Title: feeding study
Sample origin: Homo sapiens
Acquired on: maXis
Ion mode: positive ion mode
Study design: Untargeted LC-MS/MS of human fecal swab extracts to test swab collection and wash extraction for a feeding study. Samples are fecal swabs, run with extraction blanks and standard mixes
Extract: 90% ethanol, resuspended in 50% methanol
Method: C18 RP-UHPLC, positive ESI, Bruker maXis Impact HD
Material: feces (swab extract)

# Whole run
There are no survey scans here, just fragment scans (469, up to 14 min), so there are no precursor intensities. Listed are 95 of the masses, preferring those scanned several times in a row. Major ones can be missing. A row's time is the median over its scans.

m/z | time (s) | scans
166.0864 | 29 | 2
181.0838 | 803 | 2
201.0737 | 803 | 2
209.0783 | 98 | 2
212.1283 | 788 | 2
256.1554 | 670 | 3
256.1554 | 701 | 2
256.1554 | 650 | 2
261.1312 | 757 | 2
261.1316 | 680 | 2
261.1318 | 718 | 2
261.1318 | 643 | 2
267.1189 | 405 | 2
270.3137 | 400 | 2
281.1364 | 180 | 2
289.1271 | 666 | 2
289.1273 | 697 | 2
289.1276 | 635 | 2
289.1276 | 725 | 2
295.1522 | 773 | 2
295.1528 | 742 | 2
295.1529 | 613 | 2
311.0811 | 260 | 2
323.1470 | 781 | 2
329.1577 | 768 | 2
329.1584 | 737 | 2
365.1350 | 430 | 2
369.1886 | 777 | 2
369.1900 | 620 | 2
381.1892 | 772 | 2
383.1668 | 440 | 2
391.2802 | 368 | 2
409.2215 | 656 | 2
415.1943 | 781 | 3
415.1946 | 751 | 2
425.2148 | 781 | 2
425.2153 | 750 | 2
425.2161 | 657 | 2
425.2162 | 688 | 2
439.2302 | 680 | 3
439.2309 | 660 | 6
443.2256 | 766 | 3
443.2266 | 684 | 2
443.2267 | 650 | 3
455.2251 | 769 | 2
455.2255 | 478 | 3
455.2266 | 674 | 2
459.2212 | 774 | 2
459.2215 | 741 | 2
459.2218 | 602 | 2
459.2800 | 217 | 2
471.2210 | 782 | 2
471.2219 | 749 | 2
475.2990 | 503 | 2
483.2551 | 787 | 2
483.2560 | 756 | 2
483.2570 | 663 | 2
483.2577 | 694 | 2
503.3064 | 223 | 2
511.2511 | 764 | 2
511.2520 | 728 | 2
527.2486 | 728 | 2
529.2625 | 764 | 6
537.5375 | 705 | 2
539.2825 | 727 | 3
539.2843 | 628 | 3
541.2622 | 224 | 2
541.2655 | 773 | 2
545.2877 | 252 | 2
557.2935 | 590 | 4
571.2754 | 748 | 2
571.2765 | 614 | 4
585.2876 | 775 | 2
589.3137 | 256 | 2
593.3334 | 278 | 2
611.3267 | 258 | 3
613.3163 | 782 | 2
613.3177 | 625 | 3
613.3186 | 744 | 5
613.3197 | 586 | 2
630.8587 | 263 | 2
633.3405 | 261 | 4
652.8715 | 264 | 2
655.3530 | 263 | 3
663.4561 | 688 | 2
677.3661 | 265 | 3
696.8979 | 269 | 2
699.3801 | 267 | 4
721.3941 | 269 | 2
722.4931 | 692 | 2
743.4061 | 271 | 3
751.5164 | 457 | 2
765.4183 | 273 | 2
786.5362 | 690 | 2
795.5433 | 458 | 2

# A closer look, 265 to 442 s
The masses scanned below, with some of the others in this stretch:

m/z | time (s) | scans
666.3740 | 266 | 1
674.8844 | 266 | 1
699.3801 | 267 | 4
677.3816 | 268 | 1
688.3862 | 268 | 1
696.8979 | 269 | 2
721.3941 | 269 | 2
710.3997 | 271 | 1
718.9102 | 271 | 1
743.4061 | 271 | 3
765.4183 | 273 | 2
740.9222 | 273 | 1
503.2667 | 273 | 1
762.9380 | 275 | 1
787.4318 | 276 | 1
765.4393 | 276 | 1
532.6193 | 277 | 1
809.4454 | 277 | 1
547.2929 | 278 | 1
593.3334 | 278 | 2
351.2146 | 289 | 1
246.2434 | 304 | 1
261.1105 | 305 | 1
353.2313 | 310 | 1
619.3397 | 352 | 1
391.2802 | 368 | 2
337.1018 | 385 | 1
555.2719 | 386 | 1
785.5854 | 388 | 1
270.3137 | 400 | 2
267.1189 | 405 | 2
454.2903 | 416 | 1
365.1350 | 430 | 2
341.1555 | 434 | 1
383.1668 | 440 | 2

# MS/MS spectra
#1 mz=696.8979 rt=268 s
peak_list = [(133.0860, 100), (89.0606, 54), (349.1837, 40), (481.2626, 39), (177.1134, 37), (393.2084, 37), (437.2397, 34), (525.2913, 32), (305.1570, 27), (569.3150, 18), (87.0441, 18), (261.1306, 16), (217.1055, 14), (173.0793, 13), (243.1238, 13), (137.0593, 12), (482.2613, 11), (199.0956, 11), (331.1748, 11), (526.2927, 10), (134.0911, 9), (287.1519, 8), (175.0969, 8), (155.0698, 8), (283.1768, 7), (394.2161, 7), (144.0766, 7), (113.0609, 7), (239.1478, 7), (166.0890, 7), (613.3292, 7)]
By mass alone: 89.0606 C4H9O2+, 87.0441 C4H7O2+. Commonly read as 89.0606 (polyethylene glycol unit), though other structures fit. Formula: undetermined. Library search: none.

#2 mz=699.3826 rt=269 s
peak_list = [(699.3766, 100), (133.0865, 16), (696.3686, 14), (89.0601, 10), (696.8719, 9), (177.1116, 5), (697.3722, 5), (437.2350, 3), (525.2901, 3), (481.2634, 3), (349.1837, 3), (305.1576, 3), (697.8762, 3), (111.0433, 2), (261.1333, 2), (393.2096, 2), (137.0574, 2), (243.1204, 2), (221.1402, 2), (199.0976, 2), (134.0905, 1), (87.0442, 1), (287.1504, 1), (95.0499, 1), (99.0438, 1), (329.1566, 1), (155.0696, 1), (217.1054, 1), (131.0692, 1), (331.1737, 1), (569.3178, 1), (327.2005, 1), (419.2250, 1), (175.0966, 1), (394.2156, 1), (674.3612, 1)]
By mass alone: 89.0601 C4H9O2+, 87.0442 C4H7O2+. Commonly read as 89.0601 (polyethylene glycol unit), though other structures fit. Formula: undetermined. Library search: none.

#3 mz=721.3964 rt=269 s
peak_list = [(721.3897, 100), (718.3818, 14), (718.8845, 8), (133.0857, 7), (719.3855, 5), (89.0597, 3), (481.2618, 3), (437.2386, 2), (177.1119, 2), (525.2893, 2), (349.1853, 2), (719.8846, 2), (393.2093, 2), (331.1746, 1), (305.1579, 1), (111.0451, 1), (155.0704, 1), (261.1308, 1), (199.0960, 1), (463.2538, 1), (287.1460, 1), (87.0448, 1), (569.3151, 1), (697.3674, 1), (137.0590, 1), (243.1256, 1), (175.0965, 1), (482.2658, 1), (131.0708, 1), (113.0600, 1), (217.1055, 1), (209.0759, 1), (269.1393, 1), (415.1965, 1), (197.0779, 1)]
By mass alone: 89.0597 C4H9O2+, 87.0448 C4H7O2+. Commonly read as 89.0597 (polyethylene glycol unit), though other structures fit. Formula: undetermined. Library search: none.

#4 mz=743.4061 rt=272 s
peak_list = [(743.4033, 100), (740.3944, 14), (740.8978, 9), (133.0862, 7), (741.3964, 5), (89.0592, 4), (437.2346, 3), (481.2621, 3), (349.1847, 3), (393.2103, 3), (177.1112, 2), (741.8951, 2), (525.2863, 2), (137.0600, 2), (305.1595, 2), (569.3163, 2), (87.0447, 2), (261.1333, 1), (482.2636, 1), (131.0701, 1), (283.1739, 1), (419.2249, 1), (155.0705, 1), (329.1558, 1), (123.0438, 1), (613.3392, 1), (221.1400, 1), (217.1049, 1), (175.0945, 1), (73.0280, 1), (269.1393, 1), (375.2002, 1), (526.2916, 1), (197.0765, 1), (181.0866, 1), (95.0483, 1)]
By mass alone: 89.0592 C4H9O2+, 87.0447 C4H7O2+, 73.0280 C3H5O2+. Commonly read as 89.0592 (polyethylene glycol unit), though other structures fit. Formula: undetermined. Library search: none.

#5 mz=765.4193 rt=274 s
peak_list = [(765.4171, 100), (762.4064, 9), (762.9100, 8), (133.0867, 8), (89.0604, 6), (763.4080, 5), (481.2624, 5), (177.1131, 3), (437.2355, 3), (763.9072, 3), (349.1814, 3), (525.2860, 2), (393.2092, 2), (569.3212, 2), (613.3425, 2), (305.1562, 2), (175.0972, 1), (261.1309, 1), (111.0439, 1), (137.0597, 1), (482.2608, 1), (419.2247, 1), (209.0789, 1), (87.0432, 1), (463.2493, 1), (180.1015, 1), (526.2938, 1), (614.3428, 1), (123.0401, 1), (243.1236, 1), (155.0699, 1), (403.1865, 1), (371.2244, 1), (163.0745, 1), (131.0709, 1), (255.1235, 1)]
By mass alone: 89.0604 C4H9O2+, 87.0432 C4H7O2+. Commonly read as 89.0604 (polyethylene glycol unit), though other structures fit. Formula: undetermined. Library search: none.

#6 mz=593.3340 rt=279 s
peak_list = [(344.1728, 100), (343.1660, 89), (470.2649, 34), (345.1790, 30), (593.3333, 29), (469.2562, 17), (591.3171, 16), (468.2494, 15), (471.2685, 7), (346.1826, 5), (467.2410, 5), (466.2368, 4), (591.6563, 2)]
Likely formula C33H44N4O6 ([M+H]+, ion C33H45N4O6+). Estimated probability 0.88. Likely class: Tetrapyrroles and derivatives.
Annotated peaks: 467.2410 C28H35O6+ loss of C5H10N4; 469.2562 C28H37O6+ loss of C5H8N4; 593.3333 C33H45N4O6+ (precursor)
Structure candidates for C33H44N4O6 [M+H]+, most likely first: CCC1=C(C)C(=O)NC1CC1=NC(=Cc2[nH]c(CC3NC(=O)C(CC)C3C)c(C)c2CCC(=O)O)C(CCC(=O)O)=C1C (in silico): 0.12; CCC=C(C)C(Cc1[nH]c(C=C2N=C(CC3NC(=O)C(C)=C3CC)C(C)=C2CCC(=O)O)c(CCC(=O)O)c1C)NC=O: 0.04; not listed: 0.84

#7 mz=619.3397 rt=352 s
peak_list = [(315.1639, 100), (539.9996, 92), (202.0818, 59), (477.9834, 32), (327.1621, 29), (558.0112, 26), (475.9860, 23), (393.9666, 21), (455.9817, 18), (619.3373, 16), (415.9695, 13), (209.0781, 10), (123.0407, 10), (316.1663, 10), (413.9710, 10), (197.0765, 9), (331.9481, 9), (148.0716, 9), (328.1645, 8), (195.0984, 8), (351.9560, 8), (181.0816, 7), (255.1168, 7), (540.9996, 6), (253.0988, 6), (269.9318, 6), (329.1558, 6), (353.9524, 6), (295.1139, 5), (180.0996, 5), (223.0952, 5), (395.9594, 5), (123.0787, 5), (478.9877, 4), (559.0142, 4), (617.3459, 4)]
Tentatively Stercobilinogen, CCC1C(=O)NC(Cc2[nH]c(Cc3[nH]c(CC4NC(=O)C(C)C4CC)c(C)c3CCC(=O)O)c(CCC(=O)O)c2C)C1C (C33H48N4O6, [M+Na]+). Much of the strong signal is not assigned to this ion.

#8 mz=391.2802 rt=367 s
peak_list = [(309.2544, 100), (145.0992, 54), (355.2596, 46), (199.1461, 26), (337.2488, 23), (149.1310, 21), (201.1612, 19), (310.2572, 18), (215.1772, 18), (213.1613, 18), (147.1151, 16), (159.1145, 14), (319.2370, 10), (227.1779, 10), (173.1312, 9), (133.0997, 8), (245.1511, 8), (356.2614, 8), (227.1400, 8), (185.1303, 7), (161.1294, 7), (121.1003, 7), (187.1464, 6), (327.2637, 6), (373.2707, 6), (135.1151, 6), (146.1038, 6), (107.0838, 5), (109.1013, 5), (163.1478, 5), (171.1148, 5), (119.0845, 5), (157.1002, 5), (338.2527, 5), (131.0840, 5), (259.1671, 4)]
Likely formula C24H38O4 ([M+H]+, ion C24H39O4+). Estimated probability 0.87. Likely class: Steroids and steroid derivatives. A better scan would help confirm this.
Annotated peaks: 107.0838 C8H11+; 109.1013 C8H13+; 119.0845 C9H11+; 121.1003 C9H13+; 131.0840 C10H11+; 133.0997 C10H13+; 135.1151 C10H15+; 147.1151 C11H15+; 149.1310 C11H17+; 157.1002 C12H13+; 163.1478 C12H19+; 173.1312 C13H17+; 187.1464 C14H19+; 199.1461 C15H19+ loss of C9H20O4; 215.1772 C16H23+ loss of C8H16O4; 227.1779 C17H23+ loss of C7H16O4; 245.1511 C16H21O2+ loss of C8H18O2; 259.1671 C17H23O2+ loss of C7H16O2; 309.2544 C23H33+; 337.2488 C24H33O+ loss of 3 H2O; 355.2596 C24H35O2+ loss of 2 H2O; 373.2707 C24H37O3+ loss of H2O

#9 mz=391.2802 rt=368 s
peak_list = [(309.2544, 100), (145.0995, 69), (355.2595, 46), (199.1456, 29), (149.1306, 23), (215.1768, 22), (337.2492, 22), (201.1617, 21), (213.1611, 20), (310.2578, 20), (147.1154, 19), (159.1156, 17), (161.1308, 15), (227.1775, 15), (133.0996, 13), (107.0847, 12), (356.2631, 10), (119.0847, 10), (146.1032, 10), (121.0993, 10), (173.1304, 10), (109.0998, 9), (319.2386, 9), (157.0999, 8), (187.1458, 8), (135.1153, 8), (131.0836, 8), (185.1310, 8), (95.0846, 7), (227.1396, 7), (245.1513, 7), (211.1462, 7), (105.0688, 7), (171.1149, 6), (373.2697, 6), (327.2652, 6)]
Likely formula C24H38O4 ([M+H]+, ion C24H39O4+). Estimated probability 0.86. Likely class: Steroids and steroid derivatives. A better scan would help confirm this.
Annotated peaks: 95.0846 C7H11+; 105.0688 C8H9+; 107.0847 C8H11+; 109.0998 C8H13+; 119.0847 C9H11+; 133.0996 C10H13+; 135.1153 C10H15+; 145.0995 C11H13+; 147.1154 C11H15+; 157.0999 C12H13+; 159.1156 C12H15+; 161.1308 C12H17+; 171.1149 C13H15+; 185.1310 C14H17+; 201.1617 C15H21+ loss of C9H18O4; 211.1462 C16H19+; 227.1775 C17H23+ loss of C7H16O4; 245.1513 C16H21O2+ loss of C8H18O2; 309.2544 C23H33+; 319.2386 C24H31+; 327.2652 C23H35O+ loss of CH2O2 + H2O; 337.2492 C24H33O+ loss of 3 H2O; 355.2595 C24H35O2+ loss of 2 H2O; 373.2697 C24H37O3+ loss of H2O

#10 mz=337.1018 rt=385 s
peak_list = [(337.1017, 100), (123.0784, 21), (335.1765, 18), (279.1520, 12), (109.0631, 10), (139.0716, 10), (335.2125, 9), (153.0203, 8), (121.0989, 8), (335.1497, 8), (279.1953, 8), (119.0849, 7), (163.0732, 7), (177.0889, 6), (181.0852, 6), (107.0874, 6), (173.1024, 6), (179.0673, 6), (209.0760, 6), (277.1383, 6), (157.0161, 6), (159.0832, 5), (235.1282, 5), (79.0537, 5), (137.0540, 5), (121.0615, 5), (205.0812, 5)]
Tentative composition C14H14N6NaO3+.

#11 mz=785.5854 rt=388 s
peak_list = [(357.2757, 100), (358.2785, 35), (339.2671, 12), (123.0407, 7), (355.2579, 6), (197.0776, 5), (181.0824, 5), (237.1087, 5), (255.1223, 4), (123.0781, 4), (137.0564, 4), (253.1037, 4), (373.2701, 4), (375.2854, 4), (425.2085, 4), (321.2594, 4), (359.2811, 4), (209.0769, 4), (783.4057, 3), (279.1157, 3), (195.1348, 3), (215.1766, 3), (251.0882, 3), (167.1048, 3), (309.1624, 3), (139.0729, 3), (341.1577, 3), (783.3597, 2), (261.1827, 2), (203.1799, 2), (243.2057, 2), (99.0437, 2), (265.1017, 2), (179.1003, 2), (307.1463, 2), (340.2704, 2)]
The ion is C48H81O8+. A better scan would help confirm this. Estimated probability 0.90.
Annotated peaks: 339.2671 C24H35O+; 357.2757 C24H37O2+

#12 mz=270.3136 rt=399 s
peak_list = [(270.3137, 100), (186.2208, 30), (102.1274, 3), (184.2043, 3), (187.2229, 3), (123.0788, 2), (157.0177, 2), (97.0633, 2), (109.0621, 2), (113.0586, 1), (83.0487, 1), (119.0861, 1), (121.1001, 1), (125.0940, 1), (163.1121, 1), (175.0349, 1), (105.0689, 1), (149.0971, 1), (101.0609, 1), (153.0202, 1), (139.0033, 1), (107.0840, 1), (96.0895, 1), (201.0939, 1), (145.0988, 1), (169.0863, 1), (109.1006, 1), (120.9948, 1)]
Tentative composition C18H40N+. A better scan would help confirm this. Estimated probability 0.82.
Annotated peaks: 102.1274 C6H16N+ loss of C12H24; 184.2043 C12H26N+ loss of C6H14; 186.2208 C12H28N+ loss of C6H12; 270.3137 C18H40N+ (precursor)

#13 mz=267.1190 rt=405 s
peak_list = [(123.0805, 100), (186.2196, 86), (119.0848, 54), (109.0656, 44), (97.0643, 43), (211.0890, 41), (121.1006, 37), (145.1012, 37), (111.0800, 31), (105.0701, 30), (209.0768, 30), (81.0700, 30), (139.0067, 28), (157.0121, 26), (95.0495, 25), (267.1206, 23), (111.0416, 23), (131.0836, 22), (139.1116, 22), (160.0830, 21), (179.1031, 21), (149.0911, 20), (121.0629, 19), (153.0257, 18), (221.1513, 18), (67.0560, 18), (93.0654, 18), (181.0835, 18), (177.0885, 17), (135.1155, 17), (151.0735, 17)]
Mass differences fit C6H10O4 to 121.0629. By mass alone: 105.0701 C8H9+. Formula: undetermined. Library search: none.

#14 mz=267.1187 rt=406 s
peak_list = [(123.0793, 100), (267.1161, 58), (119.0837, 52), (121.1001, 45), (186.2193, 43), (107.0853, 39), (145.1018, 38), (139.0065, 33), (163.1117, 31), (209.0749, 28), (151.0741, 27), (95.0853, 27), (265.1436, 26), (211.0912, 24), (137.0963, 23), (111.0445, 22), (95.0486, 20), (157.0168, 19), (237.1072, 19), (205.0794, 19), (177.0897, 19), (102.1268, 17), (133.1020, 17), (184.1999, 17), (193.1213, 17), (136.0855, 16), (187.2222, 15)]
By mass alone: 145.1018 C11H13+, 102.1268 C6H16N+. Formula: undetermined. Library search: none.

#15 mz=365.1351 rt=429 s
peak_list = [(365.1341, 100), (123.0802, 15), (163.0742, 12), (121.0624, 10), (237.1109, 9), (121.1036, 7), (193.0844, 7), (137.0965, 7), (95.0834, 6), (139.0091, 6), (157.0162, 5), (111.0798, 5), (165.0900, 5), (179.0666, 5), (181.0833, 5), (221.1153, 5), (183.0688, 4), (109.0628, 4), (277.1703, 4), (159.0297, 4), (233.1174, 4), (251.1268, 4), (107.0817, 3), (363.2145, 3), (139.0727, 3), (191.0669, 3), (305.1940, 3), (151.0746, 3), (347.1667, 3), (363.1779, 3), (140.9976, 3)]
Tentative composition C20H22NaO5+. A better scan would help confirm this. Estimated probability 0.74.
Annotated peaks: 109.0628 C5H10NaO+; 111.0798 C7H11O+; 121.0624 C6H10NaO+; 137.0965 C9H13O+; 139.0727 C6H12NaO2+; 159.0297 C6H7O5+; 191.0669 C9H12NaO3+ loss of C11H10O2; 233.1174 C14H17O3+ loss of C6H5NaO2; 365.1341 C20H22NaO5+ (precursor)

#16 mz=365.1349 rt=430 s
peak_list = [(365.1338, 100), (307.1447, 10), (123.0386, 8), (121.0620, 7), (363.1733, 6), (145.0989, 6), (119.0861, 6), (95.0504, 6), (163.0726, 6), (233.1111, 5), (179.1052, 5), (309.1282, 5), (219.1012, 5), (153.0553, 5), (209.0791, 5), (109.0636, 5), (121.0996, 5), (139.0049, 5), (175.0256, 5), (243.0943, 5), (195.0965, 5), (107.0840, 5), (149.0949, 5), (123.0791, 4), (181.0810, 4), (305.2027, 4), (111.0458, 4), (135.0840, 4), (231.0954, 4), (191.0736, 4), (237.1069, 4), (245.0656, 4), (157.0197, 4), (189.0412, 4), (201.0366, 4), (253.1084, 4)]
Tentative composition C20H22NaO5+. A better scan would help confirm this.

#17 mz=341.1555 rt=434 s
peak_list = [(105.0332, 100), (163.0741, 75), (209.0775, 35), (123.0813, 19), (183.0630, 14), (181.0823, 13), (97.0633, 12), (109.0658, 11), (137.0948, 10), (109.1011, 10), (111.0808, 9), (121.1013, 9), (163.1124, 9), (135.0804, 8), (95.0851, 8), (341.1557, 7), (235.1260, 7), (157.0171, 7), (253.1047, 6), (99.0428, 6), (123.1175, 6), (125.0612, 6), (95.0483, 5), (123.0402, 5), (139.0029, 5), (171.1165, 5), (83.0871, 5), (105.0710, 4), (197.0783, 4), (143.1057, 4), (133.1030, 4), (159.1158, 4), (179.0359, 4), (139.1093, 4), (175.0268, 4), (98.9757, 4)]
Tentative composition C15H26NaO7+. This spectrum alone may not be enough to confirm it. Estimated probability 0.54.
Annotated peaks: 83.0871 C6H11+; 95.0851 C7H11+; 105.0332 C7H5O+; 105.0710 C8H9+; 109.0658 C7H9O+; 109.1011 C8H13+; 111.0808 C7H11O+; 121.1013 C9H13+; 123.1175 C9H15+; 125.0612 C7H9O2+; 135.0804 C9H11O+; 139.1093 C7H16NaO+; 143.1057 C8H15O2+ loss of C7H11NaO5; 163.1124 C11H15O+; 171.1165 C13H15+; 341.1557 C15H26NaO7+ (precursor)

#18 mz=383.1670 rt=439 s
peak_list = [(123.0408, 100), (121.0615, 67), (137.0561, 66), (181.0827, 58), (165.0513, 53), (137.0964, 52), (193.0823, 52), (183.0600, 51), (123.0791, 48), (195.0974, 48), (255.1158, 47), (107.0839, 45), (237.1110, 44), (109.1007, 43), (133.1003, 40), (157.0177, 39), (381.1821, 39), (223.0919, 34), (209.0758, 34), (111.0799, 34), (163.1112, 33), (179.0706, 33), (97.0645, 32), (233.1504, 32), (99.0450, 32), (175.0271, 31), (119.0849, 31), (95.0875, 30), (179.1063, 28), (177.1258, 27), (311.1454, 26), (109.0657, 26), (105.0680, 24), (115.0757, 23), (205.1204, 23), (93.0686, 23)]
Tentative composition C19H27O8+. A better scan would help confirm this.

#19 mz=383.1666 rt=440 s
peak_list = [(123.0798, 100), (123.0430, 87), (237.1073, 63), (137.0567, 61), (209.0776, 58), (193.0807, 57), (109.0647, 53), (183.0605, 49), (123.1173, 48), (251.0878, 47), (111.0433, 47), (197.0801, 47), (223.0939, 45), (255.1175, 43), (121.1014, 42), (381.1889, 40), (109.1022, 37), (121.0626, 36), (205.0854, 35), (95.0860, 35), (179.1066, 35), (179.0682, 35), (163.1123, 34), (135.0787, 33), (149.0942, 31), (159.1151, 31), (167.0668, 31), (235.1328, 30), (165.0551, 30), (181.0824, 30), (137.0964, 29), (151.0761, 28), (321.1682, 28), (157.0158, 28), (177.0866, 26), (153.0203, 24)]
Tentative composition C19H27O8+. A better scan would help confirm this. Estimated probability 0.78.
Annotated peaks: 95.0860 C7H11+; 109.0647 C7H9O+; 109.1022 C8H13+; 111.0433 C6H7O2+; 121.1014 C9H13+; 123.1173 C9H15+; 135.0787 C9H11O+; 137.0964 C9H13O+; 151.0761 C9H11O2+; 159.1151 C12H15+; 163.1123 C11H15O+; 165.0551 C9H9O3+; 179.1066 C11H15O2+; 205.0854 C12H13O3+ loss of C7H14O5; 235.1328 C14H19O3+ loss of C5H8O5; 321.1682 C18H25O5+ loss of CH2O3

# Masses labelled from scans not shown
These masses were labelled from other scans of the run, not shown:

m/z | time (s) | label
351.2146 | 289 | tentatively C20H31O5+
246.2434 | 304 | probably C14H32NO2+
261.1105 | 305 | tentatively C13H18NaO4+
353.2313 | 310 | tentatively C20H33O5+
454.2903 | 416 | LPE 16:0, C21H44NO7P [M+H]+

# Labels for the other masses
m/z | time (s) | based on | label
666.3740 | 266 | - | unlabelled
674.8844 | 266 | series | likely a PEG-type polymer or detergent, one of a series 44.026 Da apart in neutral mass
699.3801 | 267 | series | likely a PEG-type polymer or detergent, one of a series 44.026 Da apart in neutral mass
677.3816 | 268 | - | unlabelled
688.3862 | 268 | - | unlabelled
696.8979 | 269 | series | likely a PEG-type polymer or detergent, one of a series 44.026 Da apart in neutral mass
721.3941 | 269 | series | likely a PEG-type polymer or detergent, one of a series 44.026 Da apart in neutral mass
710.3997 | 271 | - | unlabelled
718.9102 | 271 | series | likely a PEG-type polymer or detergent, one of a series 44.026 Da apart in neutral mass
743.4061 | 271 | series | likely a PEG-type polymer or detergent, one of a series 44.026 Da apart in neutral mass
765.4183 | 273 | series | likely a PEG-type polymer or detergent, one of a series 44.026 Da apart in neutral mass
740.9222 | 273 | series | likely a PEG-type polymer or detergent, one of a series 44.026 Da apart in neutral mass
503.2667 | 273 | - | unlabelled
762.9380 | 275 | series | likely a PEG-type polymer or detergent, one of a series 44.026 Da apart in neutral mass
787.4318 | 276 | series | likely a PEG-type polymer or detergent, one of a series 44.026 Da apart in neutral mass
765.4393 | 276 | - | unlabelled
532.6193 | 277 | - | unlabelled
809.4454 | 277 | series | likely a PEG-type polymer or detergent, one of a series 44.026 Da apart in neutral mass
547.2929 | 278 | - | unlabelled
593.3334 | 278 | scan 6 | probably C33H44N4O6 [M+H]+
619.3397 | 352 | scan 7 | tentatively Stercobilinogen, C33H48N4O6 [M+Na]+ (the spectrum may be mixed)
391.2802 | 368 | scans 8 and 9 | probably C24H38O4 [M+H]+
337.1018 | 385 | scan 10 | tentatively C14H14N6NaO3+
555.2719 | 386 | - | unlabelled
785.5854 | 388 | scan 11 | probably C48H81O8+
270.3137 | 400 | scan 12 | tentatively C18H40N+
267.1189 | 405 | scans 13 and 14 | unlabelled
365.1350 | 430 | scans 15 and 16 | tentatively C20H22NaO5+
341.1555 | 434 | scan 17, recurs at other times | tentatively C15H26NaO7+ (perhaps background, or a peak's tail)
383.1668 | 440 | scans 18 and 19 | tentatively C19H27O8+